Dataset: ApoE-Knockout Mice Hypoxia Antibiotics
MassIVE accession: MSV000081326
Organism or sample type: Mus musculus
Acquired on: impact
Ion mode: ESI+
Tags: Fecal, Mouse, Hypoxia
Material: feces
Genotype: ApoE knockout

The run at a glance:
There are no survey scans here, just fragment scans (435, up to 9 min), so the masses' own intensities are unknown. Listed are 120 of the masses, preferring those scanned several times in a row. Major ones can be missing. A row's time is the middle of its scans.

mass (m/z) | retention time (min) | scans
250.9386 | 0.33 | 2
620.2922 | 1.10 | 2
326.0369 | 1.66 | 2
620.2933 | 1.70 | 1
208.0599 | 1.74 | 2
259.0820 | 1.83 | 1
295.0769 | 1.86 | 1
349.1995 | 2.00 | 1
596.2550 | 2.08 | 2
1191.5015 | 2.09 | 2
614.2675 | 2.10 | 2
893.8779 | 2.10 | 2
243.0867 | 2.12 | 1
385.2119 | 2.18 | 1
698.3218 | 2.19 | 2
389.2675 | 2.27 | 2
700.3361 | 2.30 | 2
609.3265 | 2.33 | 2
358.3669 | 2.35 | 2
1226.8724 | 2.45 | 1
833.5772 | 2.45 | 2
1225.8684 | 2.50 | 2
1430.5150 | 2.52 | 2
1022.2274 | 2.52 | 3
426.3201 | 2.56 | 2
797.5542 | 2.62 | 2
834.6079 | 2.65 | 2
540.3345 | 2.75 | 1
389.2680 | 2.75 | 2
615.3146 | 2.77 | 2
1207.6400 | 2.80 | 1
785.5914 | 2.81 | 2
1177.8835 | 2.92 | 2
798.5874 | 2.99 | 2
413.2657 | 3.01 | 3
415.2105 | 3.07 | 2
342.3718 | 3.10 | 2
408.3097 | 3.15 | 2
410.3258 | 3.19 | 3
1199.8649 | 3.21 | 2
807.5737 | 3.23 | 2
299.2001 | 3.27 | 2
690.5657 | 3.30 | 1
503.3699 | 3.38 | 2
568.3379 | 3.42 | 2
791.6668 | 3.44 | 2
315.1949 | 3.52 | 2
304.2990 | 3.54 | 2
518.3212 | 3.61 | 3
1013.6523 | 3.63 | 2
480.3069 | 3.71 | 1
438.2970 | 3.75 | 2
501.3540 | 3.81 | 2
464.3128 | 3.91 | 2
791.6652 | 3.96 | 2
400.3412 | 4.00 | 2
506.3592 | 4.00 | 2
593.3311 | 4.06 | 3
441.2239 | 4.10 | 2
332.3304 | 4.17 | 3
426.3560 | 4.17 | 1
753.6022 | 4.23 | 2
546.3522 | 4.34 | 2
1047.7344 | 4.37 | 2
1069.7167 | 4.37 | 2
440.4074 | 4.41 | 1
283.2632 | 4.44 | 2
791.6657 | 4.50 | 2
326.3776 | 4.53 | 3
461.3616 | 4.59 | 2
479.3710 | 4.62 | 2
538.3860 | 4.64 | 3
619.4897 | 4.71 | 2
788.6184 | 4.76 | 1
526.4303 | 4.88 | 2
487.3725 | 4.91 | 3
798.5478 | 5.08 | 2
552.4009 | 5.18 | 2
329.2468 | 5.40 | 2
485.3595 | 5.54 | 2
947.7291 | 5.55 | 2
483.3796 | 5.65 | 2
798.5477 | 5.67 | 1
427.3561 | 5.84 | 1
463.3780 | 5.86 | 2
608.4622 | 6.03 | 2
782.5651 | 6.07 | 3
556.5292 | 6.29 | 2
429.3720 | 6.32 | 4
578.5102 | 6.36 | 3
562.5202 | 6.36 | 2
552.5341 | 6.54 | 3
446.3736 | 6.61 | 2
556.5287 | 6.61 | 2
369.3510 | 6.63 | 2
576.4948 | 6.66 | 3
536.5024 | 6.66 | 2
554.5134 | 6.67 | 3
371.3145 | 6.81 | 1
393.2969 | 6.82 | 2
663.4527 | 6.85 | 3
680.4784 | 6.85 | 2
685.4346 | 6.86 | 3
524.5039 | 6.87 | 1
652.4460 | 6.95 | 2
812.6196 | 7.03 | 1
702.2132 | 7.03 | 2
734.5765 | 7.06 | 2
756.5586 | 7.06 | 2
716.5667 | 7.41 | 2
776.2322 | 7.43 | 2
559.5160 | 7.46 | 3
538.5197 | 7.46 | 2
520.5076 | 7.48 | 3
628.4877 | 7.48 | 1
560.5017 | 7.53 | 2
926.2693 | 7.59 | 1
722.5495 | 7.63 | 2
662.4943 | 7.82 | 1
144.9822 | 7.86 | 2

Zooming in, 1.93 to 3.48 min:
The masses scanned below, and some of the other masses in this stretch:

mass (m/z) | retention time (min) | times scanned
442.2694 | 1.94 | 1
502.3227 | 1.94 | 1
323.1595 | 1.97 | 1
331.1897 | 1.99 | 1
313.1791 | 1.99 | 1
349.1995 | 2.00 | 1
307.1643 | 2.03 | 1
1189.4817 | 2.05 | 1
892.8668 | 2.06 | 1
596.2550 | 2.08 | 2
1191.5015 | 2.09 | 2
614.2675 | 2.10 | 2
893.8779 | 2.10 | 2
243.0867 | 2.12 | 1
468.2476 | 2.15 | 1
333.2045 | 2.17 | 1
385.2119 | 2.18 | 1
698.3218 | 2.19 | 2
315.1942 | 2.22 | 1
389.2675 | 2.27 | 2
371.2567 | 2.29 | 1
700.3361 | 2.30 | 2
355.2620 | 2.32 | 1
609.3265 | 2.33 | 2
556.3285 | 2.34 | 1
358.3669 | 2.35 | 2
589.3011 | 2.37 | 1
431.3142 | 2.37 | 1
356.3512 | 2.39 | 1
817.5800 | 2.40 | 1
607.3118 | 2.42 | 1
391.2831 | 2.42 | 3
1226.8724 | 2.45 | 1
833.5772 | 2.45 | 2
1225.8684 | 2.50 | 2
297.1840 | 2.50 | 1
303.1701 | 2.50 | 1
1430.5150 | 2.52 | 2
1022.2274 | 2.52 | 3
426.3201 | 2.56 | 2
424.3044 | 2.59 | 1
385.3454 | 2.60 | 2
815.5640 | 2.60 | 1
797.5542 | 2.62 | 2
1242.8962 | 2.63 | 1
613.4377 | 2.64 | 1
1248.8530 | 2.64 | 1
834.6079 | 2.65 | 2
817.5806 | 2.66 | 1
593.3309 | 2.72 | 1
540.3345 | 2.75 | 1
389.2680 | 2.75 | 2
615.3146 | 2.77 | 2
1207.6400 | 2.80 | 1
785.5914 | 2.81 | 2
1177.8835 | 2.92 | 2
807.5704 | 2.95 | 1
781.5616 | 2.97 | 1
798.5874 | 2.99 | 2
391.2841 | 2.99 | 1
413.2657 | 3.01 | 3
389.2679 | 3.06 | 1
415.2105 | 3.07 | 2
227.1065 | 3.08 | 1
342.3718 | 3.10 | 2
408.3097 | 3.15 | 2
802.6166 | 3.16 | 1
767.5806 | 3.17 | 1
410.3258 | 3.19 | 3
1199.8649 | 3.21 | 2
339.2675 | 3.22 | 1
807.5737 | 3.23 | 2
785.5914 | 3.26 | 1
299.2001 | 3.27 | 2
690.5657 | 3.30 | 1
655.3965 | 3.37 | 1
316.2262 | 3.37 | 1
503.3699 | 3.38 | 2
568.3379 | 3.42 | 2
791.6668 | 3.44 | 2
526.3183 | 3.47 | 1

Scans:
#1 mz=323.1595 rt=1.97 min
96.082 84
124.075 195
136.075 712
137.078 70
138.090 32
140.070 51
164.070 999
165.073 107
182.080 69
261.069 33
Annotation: Composition C16H23N2O5+; not identified further.
Peaks:
- 124.075 C7H10NO+ loss of C9H13NO4
- 136.075 C8H10NO+ loss of C8H13NO4
- 140.070 C7H10NO2+ loss of C9H13NO3
- 164.070 C9H10NO2+ loss of C7H13NO3
- 182.080 C9H12NO3+ loss of C7H11NO2

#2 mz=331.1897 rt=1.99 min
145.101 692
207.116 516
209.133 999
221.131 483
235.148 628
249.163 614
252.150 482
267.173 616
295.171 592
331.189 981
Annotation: Composition C20H27O4+; not identified further.
Peaks:
- 145.101 C11H13+ loss of C9H14O4
- 209.133 C16H17+ loss of C4H10O4
- 221.131 C17H17+
- 235.148 C18H19+
- 249.163 C19H21+
- 252.150 C18H20O+•
- 267.173 C19H23O+ loss of CH2O2 + H2O
- 331.189 precursor

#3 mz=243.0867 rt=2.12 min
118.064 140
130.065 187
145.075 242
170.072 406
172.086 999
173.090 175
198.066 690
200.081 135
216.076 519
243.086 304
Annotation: [M+H]+ of lumichrome (C12H10N4O2); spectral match. Cc1cc2nc3[nH]c(=O)[nH]c(=O)c3nc2cc1C. (Pteridines and derivatives).
Peaks:
- 118.064 C8H8N+ loss of C4H3N3O2
- 130.065 C9H8N+ loss of C3H3N3O2
- 145.075 C9H9N2+ loss of C3H2N2O2
- 172.086 C10H10N3+ loss of C2HNO2
- 198.066 C11H8N3O+ loss of CH3NO
- 200.081 C11H10N3O+ loss of HNCO
- 216.076 C11H10N3O2+ loss of HCN
- 243.086 precursor

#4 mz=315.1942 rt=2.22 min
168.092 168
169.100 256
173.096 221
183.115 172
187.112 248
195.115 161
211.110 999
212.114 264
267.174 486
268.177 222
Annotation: Composition C20H27O3+; not identified further.
Peaks:
- 168.092 C13H12+•
- 169.100 C13H13+ loss of C7H14O3
- 173.096 C12H13O+ loss of C8H14O2
- 183.115 C14H15+ loss of C6H12O3
- 195.115 C15H15+ loss of C5H12O3
- 211.110 C15H15O+ loss of C5H12O2
- 267.174 C19H23O+ loss of CH4O2

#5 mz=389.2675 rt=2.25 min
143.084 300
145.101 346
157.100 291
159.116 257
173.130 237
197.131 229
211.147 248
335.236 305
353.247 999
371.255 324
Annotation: 3alpha,6beta,7beta,12alpha-Tetrahydroxy-5beta-cholan-24-oic Acid, C24H40O6, [M+H-2H2O]+, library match (level 2). SMILES C1(C(C)CCC(=O)O)CCC2C3C(O)C(O)C4CC(O)CCC4(C)C3CC(O)C12C Ambiguous: 1beta-Hydroxycholic acid (CC(CCC(=O)O)C1CCC2C3C(O)CC4CC(O)CC(O)C4(C)C3CC(O)C12C) fits too. (Lipids and lipid-like molecules > Steroids and steroid derivatives).
Peaks:
- 143.084 C11H11+
- 145.101 C11H13+
- 157.100 C12H13+
- 159.116 C12H15+
- 197.131 C15H17+ loss of C9H20O4
- 211.147 C16H19+ loss of C8H18O4
- 335.236 C24H31O+ loss of 3 H2O
- 353.247 C24H33O2+ loss of 2 H2O

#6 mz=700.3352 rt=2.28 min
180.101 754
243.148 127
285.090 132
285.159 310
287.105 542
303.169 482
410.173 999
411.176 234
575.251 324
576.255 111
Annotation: Likely formula C35H49N5O8S ([M+H]+, ion C35H50N5O8S+). Class: Tetrapyrroles and derivatives.
Peaks:
- 180.101 C10H14NO2+
- 243.148 C15H19N2O+
- 303.169 C17H23N2O3+
- 410.173 C19H28N3O5S+
- 575.251 C28H39N4O7S+ loss of C7H11NO
Chance of each structure for C35H49N5O8S [M+H]+:
- CCC1=C(C)C(Cc2[nH]c(Cc3[nH]c(CC4NC(=O)C(C)=C4CC)c(C)c3CCC(=O)O)c(CCC(=O)NCCS(=O)(=O)O)c2C)NC1=O (in silico), p=0.06
- CCC1=C(C)C(Cc2[nH]c(Cc3[nH]c(CC4NC(=O)C(C)=C4CC)c(C)c3CCC(=O)NCCS(=O)(=O)O)c(CCC(=O)O)c2C)NC1=O (in silico), p=0.05
- not listed, p=0.89

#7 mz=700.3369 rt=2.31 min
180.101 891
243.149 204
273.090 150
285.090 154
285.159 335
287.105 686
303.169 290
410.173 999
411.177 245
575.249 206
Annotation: Likely formula C35H49N5O8S ([M+H]+, ion C35H50N5O8S+). Class: Tetrapyrroles and derivatives.
Peaks:
- 180.101 C10H14NO2+
- 243.149 C15H19N2O+
- 303.169 C17H23N2O3+
- 410.173 C19H28N3O5S+
- 575.249 C28H39N4O7S+ loss of C7H11NO
Chance of each structure for C35H49N5O8S [M+H]+:
- CCC1=C(C)C(Cc2[nH]c(Cc3[nH]c(CC4NC(=O)C(C)=C4CC)c(C)c3CCC(=O)O)c(CCC(=O)NCCS(=O)(=O)O)c2C)NC1=O (in silico), p=0.06
- CCC1=C(C)C(Cc2[nH]c(Cc3[nH]c(CC4NC(=O)C(C)=C4CC)c(C)c3CCC(=O)NCCS(=O)(=O)O)c(CCC(=O)O)c2C)NC1=O (in silico), p=0.05
- not listed, p=0.89

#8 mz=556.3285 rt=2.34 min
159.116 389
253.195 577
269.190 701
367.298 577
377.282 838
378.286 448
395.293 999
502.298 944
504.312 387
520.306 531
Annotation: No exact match. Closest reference: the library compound, CC(C=CC(=O)NCCS(=O)(=O)O)C1CCC2C3C(O)C(O)C4CC(O)CCC4(C)C3CCC12C ([M+H]+ 514.2833), shifted by +42.0470 (+C3H6). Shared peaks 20, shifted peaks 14. Likely C29H49NO7S, observed as [M+H]+. The link is tentative.
Peaks:
- 159.116 C12H15+
- 253.195 C19H25+
- 269.190 C19H25O+
- 367.298 C26H39O+
- 377.282 C27H37O+
- 395.293 C27H39O2+
- 502.298 C29H44NO4S+ loss of 3 H2O
- 520.306 C29H46NO5S+ loss of 2 H2O

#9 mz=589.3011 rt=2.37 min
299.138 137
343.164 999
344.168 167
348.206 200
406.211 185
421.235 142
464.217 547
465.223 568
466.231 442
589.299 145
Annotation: Likely formula C33H40N4O6 ([M+H]+, ion C33H41N4O6+). Class: Tetrapyrroles and derivatives.
Peaks:
- 299.138 C17H19N2O3+
- 343.164 C19H23N2O4+
- 348.206 C22H26N3O+
- 406.211 C24H28N3O3+ loss of C9H13NO3
- 421.235 C27H33O4+ loss of C6H8N4O2
- 465.223 C26H31N3O5+•
- 466.231 C26H32N3O5+ loss of C7H9NO
- 589.299 precursor
Chance of each structure for C33H40N4O6 [M+H]+:
- C=CC1=C(C)C(CC2=NC(=Cc3[nH]c(CC4NC(=O)C(C)=C4CC)c(C)c3CCC(=O)O)C(CCC(=O)O)=C2C)NC1=O, p=0.50
- not listed, p=0.50

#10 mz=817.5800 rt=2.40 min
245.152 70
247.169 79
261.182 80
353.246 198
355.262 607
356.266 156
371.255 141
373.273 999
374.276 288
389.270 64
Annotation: Composition C48H81O10+; not identified further. Class: Steroids and steroid derivatives.
Peaks:
- 245.152 C16H21O2+
- 247.169 C16H23O2+
- 353.246 C24H33O2+
- 355.262 C24H35O2+
- 371.255 C24H35O3+
- 373.273 C24H37O3+

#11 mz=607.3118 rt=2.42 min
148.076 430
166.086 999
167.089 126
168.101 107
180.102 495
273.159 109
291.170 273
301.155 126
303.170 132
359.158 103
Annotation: Likely formula C33H42N4O7 ([M+H]+, ion C33H43N4O7+). Class: Tetrapyrroles and derivatives.
Peaks:
- 148.076 C9H10NO+
- 166.086 C9H12NO2+
- 168.101 C9H14NO2+
- 180.102 C10H14NO2+
- 273.159 C16H21N2O2+
- 291.170 C16H23N2O3+
- 301.155 C17H21N2O3+
- 303.170 C17H23N2O3+
- 359.158 C19H23N2O5+

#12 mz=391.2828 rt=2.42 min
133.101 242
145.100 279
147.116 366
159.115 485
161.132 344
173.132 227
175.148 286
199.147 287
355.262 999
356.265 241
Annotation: Composition C24H39O4+; not identified further. Class: Steroids and steroid derivatives. Possibly formed in the source.
Peaks:
- 133.101 C10H13+
- 145.100 C11H13+
- 147.116 C11H15+
- 159.115 C12H15+
- 161.132 C12H17+
- 173.132 C13H17+
- 175.148 C13H19+
- 199.147 C15H19+ loss of C9H20O4
- 355.262 C24H35O2+ loss of 2 H2O

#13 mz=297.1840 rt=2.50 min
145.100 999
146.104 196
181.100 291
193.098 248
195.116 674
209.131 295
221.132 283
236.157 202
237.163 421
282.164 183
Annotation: Composition C20H25O2+; not identified further.
Peaks:
- 145.100 C11H13+ loss of C9H12O2
- 181.100 C14H13+ loss of C6H12O2
- 195.116 C15H15+ loss of C5H10O2
- 209.131 C16H17+ loss of C4H8O2
- 221.132 C17H17+ loss of C3H8O2
- 237.163 C18H21+ loss of C2H4O2
Chance of each structure:
- 15-Hydroxy-6-en-dehydroabietic acid, CC(C)(O)c1ccc2c(c1)C=CC1C(C)(C(=O)O)CCCC21C as [M+H-H2O]+, p=0.07
- C=C(C)c1ccc2c(c1)C=CC1C(C)(C(=O)O)CCCC21C as [M+H]+, p=0.05
- not listed, p=0.88

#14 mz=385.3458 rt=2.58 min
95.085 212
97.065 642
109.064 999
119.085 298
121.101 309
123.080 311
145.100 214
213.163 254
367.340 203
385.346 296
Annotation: Composition C27H45O+; not identified further. Class: Steroids and steroid derivatives.
Peaks:
- 95.085 C7H11+
- 97.065 C6H9O+
- 109.064 C7H9O+
- 119.085 C9H11+
- 121.101 C9H13+
- 123.080 C8H11O+
- 145.100 C11H13+
- 213.163 C16H21+ loss of C11H24O
- 385.346 precursor

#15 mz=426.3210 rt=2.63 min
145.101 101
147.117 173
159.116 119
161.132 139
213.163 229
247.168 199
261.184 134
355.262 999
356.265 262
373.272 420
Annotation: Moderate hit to cholic acid, CC(CCC(=O)O)C1CCC2C3C(O)CC4CC(O)CCC4(C)C3CC(O)C12C; C24H40O5 as [M+NH4]+. The formula is firmer than the structure. Belongs to Lipids and lipid-like molecules > Steroids and steroid derivatives.
Peaks:
- 145.101 C11H13+
- 147.117 C11H15+
- 159.116 C12H15+
- 161.132 C12H17+
- 213.163 C16H21+
- 355.262 C24H35O2+
- 373.272 C24H37O3+ loss of 2 H2O + NH3

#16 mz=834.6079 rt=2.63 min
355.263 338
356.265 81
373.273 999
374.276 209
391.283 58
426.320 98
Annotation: Composition C48H84NO10+; not identified further. Class: Steroids and steroid derivatives.
Peaks:
- 355.263 C24H35O2+
- 373.273 C24H37O3+
- 391.283 C24H39O4+
- 426.320 C24H44NO5+

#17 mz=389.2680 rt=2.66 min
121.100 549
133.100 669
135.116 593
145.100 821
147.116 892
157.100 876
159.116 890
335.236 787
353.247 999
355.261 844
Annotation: Composition C24H37O4+; not identified further. Class: Steroids and steroid derivatives.
Peaks:
- 121.100 C9H13+
- 133.100 C10H13+
- 135.116 C10H15+
- 145.100 C11H13+
- 147.116 C11H15+
- 157.100 C12H13+
- 159.116 C12H15+
- 335.236 C24H31O+ loss of 3 H2O
- 353.247 C24H33O2+ loss of 2 H2O

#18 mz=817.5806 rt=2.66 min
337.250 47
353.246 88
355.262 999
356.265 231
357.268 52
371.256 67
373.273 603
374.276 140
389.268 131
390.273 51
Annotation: Composition C48H81O10+; not identified further. Class: Steroids and steroid derivatives.
Peaks:
- 337.250 C24H33O+
- 353.246 C24H33O2+
- 355.262 C24H35O2+
- 371.256 C24H35O3+
- 373.273 C24H37O3+
- 389.268 C24H37O4+

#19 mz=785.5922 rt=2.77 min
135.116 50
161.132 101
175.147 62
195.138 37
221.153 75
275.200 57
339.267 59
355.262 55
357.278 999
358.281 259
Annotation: Composition C48H81O8+; not identified further. Class: Steroids and steroid derivatives.
Peaks:
- 135.116 C10H15+
- 161.132 C12H17+
- 175.147 C13H19+
- 221.153 C14H21O2+
- 275.200 C18H27O2+
- 339.267 C24H35O+
- 355.262 C24H35O2+
- 357.278 C24H37O2+

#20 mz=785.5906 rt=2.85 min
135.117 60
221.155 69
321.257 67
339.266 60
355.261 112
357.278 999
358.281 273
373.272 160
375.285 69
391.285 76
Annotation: Composition C48H81O8+; not identified further. Class: Steroids and steroid derivatives.
Peaks:
- 135.117 C10H15+
- 321.257 C24H33+
- 339.266 C24H35O+
- 355.261 C24H35O2+
- 357.278 C24H37O2+
- 373.272 C24H37O3+

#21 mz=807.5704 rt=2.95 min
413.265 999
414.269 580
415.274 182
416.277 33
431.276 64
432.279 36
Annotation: Composition C48H80NaO8+; not identified further. Class: Steroids and steroid derivatives.
Chance of each structure for C24H40O4 [2M+Na]+:
- ChenoDeoxyCholic acid, CC(CCC(=O)O)C1CCC2C3C(O)CC4CC(O)CCC4(C)C3CCC12C, p=0.12
- Hyodeoxycholic acid, CC(CCC(=O)O)C1CCC2C3CC(O)C4CC(O)CCC4(C)C3CCC12C, p=0.09
- CC(CCC(=O)O)C1CCC2C3CCC4CC(O)CCC4(C)C3C(O)CC12C, p=0.07
- Isodeoxycholic acid, CC(CCC(=O)O)C1CCC2C3C(O)CC4CCCCC4(C)C3CC(O)C12C, p=0.03
- not listed, p=0.69

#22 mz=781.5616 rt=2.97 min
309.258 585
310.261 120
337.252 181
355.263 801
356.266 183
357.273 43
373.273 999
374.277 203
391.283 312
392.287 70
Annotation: Composition C48H77O8+; not identified further. Class: Steroids and steroid derivatives.
Peaks:
- 309.258 C23H33+
- 337.252 C24H33O+
- 373.273 C24H37O3+
- 391.283 C24H39O4+

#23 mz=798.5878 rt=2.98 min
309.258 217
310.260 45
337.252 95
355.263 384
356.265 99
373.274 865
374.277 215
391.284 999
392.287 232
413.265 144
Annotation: Composition C48H80NO8+; not identified further. This ion alone may not settle the call.
Peaks:
- 337.252 C24H33O+
- 373.274 C24H37O3+
- 391.284 C24H39O4+
- 413.265 C26H37O4+

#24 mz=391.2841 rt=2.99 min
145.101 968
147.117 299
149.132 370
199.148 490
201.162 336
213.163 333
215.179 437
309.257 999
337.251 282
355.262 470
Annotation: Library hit: 12-Ketolithocholic acid; C24H38O4; [M+H]+; CC(CCC(=O)O)C1CCC2C3CCC4CC(O)CCC4(C)C3CC(=O)C12C. No standard was run, so an isomer is possible. (Steroids and steroid derivatives).
Peaks:
- 145.101 C11H13+
- 147.117 C11H15+
- 149.132 C11H17+
- 199.148 C15H19+ loss of C9H20O4
- 201.162 C15H21+ loss of C9H18O4
- 213.163 C16H21+ loss of C8H18O4
- 215.179 C16H23+ loss of C8H16O4
- 309.257 C23H33+
- 337.251 C24H33O+ loss of 3 H2O
- 355.262 C24H35O2+ loss of 2 H2O

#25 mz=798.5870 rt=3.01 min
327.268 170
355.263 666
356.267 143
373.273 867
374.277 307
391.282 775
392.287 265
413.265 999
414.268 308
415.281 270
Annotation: Comes out with scan 24, and the two masses fit one molecule, C24H38O4, as [M+H]+ there and [2M+NH4]+ here. That would make the ion C48H80NO8+.
Peaks:
- 327.268 C23H35O+
- 373.273 C24H37O3+
- 391.282 C24H39O4+
- 413.265 C26H37O4+
- 415.281 C26H39O4+

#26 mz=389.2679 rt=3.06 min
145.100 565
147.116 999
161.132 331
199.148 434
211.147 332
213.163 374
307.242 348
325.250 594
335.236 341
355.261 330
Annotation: Composition C24H37O4+; not identified further. Class: Steroids and steroid derivatives.
Peaks:
- 145.100 C11H13+
- 147.116 C11H15+
- 161.132 C12H17+
- 199.148 C15H19+ loss of C9H18O4
- 211.147 C16H19+ loss of C8H18O4
- 213.163 C16H21+ loss of C8H16O4
- 307.242 C23H31+
- 325.250 C23H33O+ loss of CH2O2 + H2O
- 335.236 C24H31O+ loss of 3 H2O

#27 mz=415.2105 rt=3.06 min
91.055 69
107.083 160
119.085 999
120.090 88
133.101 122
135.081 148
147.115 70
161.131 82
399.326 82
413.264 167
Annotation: Composition C24H31O6+; not identified further.
Peaks:
- 119.085 C9H11+
- 133.101 C10H13+
- 161.131 C12H17+

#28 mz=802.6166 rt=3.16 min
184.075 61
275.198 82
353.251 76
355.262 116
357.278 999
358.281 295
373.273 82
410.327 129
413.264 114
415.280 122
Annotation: Likely ChenoDeoxyCholic acid, CC(CCC(=O)O)C1CCC2C3C(O)CC4CC(O)CCC4(C)C3CCC12C or a close isomer (C24H40O4, [2M+NH4]+). Class: Steroids and steroid derivatives. This ion alone may not settle the call.
Peaks:
- 184.075 C12H10NO+
- 353.251 C17H37O7+
- 355.262 C24H35O2+
- 357.278 C24H37O2+
- 373.273 C24H37O3+

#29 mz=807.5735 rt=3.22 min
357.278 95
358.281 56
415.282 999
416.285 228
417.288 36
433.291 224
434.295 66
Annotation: Comes out with scan 28, and the two masses fit one molecule, C24H40O4, as [2M+NH4]+ there and [2M+Na]+ here. That would make the ion C48H80NaO8+.
Peaks:
- 357.278 C24H37O2+
- 415.282 C26H39O4+
- 433.291 C24H42NaO5+

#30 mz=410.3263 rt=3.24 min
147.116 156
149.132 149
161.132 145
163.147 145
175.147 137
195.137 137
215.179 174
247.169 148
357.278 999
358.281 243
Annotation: Elutes with scan 28, and together they fit one molecule, C24H40O4, as [2M+NH4]+ there and [M+NH4]+ here. Likely ChenoDeoxyCholic acid, CC(CCC(=O)O)C1CCC2C3C(O)CC4CC(O)CCC4(C)C3CCC12C or a close isomer (C24H40O4, [M+NH4]+). Class: Steroids and steroid derivatives.
Peaks:
- 147.116 C11H15+
- 149.132 C11H17+
- 161.132 C12H17+
- 163.147 C12H19+
- 175.147 C13H19+
- 195.137 C12H19O2+
- 215.179 C16H23+
- 357.278 C24H37O2+ loss of 2 H2O + NH3

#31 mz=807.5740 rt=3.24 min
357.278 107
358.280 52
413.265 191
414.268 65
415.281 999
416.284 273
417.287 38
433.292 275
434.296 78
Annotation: Appears at about the same time as scan 28, and the two masses fit one molecule, C24H40O4, as [2M+NH4]+ there and [2M+Na]+ here. That would make the ion C48H80NaO8+.
Peaks:
- 357.278 C24H37O2+
- 433.292 C26H41O5+

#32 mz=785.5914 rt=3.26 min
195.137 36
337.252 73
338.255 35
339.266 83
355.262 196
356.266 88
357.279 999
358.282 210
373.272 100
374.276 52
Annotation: Composition C48H81O8+; not identified further. Class: Steroids and steroid derivatives.
Peaks:
- 337.252 C24H33O+
- 339.266 C24H35O+
- 355.262 C24H35O2+
- 357.279 C24H37O2+
- 373.272 C24H37O3+

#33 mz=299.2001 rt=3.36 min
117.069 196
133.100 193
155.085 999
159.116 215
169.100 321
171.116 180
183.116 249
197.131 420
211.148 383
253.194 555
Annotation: Likely formula C20H26O2 ([M+H]+, ion C20H27O2+). Class: Prenol lipids.
Peaks:
- 117.069 C9H9+ loss of C11H18O2
- 133.100 C10H13+ loss of C10H14O2
- 155.085 C12H11+ loss of C8H16O2
- 159.116 C12H15+ loss of C8H12O2
- 169.100 C13H13+ loss of C7H14O2
- 171.116 C13H15+ loss of C7H12O2
- 183.116 C14H15+ loss of C6H12O2
- 197.131 C15H17+ loss of C5H10O2
- 253.194 C19H25+ loss of CH2O2
Chance of each structure:
- CC(C)c1ccc2c(c1)C(O)CC1C(C)(C(=O)O)CCCC21C as [M+H-H2O]+, p=0.17
- CC(C)c1ccc2c(c1)CC=C1C(C)(C(=O)O)CCCC12C as [M+H]+, p=0.05
- CC(C)c1ccc2c(c1)CC1OC(=O)C3(C)CCCC2(C)C13 as [M+H]+, p=0.05
- not listed, p=0.73

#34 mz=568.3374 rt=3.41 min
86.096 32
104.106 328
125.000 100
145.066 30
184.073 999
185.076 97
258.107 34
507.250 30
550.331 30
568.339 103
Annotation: [M+H]+ of LPC 22:6, C30H50NO7P (rule-based lipid annotation). The chain is known only by its carbons and double bonds.
Peaks:
- 104.106 C5H14NO+
- 125.000 C2H6O4P+
- 184.073 C5H15NO4P+
- 568.339 precursor

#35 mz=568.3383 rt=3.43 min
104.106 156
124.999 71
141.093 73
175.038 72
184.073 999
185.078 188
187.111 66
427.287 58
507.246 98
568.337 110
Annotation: LPC 22:6, C30H50NO7P, [M+H]+; lysophosphatidylcholine by its class-specific fragments. Double-bond position and branching are not determined.
Peaks:
- 104.106 C5H14NO+
- 124.999 C2H6O4P+
- 175.038 C10H7O3+
- 184.073 C5H15NO4P+
- 187.111 C13H15O+
- 568.337 precursor

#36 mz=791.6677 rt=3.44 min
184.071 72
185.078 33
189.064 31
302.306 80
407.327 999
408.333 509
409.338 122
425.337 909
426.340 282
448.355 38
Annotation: Composition C54H88NaO2+; not identified further. Class: Steroids and steroid derivatives.
Peaks:
- 425.337 C27H46NaO2+

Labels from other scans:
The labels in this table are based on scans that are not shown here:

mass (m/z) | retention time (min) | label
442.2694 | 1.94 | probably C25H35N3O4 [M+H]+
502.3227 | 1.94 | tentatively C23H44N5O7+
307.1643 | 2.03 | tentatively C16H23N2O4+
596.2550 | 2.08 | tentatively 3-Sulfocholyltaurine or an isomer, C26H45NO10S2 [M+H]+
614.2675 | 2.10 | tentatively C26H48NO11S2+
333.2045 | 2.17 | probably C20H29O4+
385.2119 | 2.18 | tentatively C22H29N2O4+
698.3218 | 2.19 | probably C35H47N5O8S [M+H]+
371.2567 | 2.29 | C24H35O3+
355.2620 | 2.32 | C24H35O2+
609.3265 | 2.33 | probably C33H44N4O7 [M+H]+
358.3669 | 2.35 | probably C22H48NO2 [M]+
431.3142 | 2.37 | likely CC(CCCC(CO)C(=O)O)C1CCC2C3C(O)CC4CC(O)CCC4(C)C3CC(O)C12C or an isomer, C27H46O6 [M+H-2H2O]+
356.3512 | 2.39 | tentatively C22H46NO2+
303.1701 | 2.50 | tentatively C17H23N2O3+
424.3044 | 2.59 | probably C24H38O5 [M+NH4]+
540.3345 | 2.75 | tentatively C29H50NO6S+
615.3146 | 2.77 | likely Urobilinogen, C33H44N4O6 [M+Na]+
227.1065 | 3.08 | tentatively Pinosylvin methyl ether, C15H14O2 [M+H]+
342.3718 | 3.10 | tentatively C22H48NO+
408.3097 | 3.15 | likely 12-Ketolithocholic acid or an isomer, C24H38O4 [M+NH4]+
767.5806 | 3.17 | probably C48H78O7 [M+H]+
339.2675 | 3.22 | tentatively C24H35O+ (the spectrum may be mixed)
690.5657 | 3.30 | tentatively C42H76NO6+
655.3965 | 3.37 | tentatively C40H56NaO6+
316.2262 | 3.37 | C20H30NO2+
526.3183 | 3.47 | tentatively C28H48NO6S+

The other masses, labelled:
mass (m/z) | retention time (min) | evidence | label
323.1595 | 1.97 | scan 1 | C16H23N2O5+
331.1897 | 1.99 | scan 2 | C20H27O4+
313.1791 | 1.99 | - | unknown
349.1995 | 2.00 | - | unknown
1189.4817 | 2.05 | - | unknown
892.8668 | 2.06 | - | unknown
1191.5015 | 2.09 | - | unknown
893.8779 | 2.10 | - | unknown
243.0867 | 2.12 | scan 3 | putatively lumichrome, C12H10N4O2 [M+H]+
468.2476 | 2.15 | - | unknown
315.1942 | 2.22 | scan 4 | C20H27O3+
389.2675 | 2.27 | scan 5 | putatively 3alpha,6beta,7beta,12alpha-Tetrahydroxy-5beta-cholan-24-oic Acid or an isomer, C24H40O6 [M+H-2H2O]+
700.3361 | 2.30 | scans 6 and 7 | probably C35H49N5O8S [M+H]+
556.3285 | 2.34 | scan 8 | probably C29H49NO7S [M+H]+
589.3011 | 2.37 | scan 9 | probably C33H40N4O6 [M+H]+
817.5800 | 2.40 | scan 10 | C48H81O10+
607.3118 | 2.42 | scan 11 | probably C33H42N4O7 [M+H]+
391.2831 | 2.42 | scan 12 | C24H39O4+
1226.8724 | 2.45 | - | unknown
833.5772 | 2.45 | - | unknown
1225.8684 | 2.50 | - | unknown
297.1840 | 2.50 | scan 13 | C20H25O2+
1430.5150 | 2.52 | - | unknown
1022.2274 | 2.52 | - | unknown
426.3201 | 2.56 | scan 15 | tentatively cholic acid or an isomer, C24H40O5 [M+NH4]+
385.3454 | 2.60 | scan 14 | C27H45O+
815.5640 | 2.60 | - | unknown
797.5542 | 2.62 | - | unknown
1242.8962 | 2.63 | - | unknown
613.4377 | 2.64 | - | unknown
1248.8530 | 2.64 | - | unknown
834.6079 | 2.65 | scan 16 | C48H84NO10+
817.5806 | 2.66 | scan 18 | C48H81O10+
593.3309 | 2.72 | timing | probably [M+H]+ of the molecule that gives 615.3146 (likely Urobilinogen)
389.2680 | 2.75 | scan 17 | C24H37O4+
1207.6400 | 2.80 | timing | probably [2M+Na]+ of the molecule that gives 615.3146 (likely Urobilinogen)
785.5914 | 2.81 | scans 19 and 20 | C48H81O8+
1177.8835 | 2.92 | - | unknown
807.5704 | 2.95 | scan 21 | C48H80NaO8+
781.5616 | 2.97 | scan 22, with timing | probably [2M+H]+ of the molecule that gives 391.2841 (putatively 12-Ketolithocholic acid)
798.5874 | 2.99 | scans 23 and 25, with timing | probably [2M+NH4]+ of the molecule that gives 391.2841 (putatively 12-Ketolithocholic acid)
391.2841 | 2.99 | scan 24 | putatively 12-Ketolithocholic acid, C24H38O4 [M+H]+
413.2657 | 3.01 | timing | probably [M+Na]+ of the molecule that gives 391.2841 (putatively 12-Ketolithocholic acid)
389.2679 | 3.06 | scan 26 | C24H37O4+
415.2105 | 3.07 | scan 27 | C24H31O6+
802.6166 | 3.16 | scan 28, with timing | probably [2M+NH4]+ of the molecule that gives 410.3258 (likely ChenoDeoxyCholic acid or an isomer)
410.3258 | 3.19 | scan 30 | likely ChenoDeoxyCholic acid or an isomer, C24H40O4 [M+NH4]+
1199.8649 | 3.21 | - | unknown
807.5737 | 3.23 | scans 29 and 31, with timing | probably [2M+Na]+ of the molecule that gives 410.3258 (likely ChenoDeoxyCholic acid or an isomer)
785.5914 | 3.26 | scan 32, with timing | probably [2M+H]+ of the molecule that gives 410.3258 (likely ChenoDeoxyCholic acid or an isomer)
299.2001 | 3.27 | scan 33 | probably C20H26O2 [M+H]+
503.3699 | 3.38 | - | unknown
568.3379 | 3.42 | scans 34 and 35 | LPC 22:6, C30H50NO7P [M+H]+
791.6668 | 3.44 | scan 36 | C54H88NaO2+

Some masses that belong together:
- At 2.77 min, 3 masses probably come from one molecule, likely Urobilinogen (C33H44N4O6): 615.3146 [M+Na]+, 593.3309 [M+H]+ and 1207.6400 [2M+Na]+.
- At 2.99 min, 4 masses probably come from one molecule, putatively 12-Ketolithocholic acid (C24H38O4): 391.2841 [M+H]+, 413.2657 [M+Na]+, 781.5616 [2M+H]+ and 798.5874 [2M+NH4]+.
- At 3.19 min, 4 masses probably come from one molecule, likely ChenoDeoxyCholic acid or an isomer (C24H40O4): 410.3258 [M+NH4]+, 785.5914 [2M+H]+, 807.5737 [2M+Na]+ and 802.6166 [2M+NH4]+.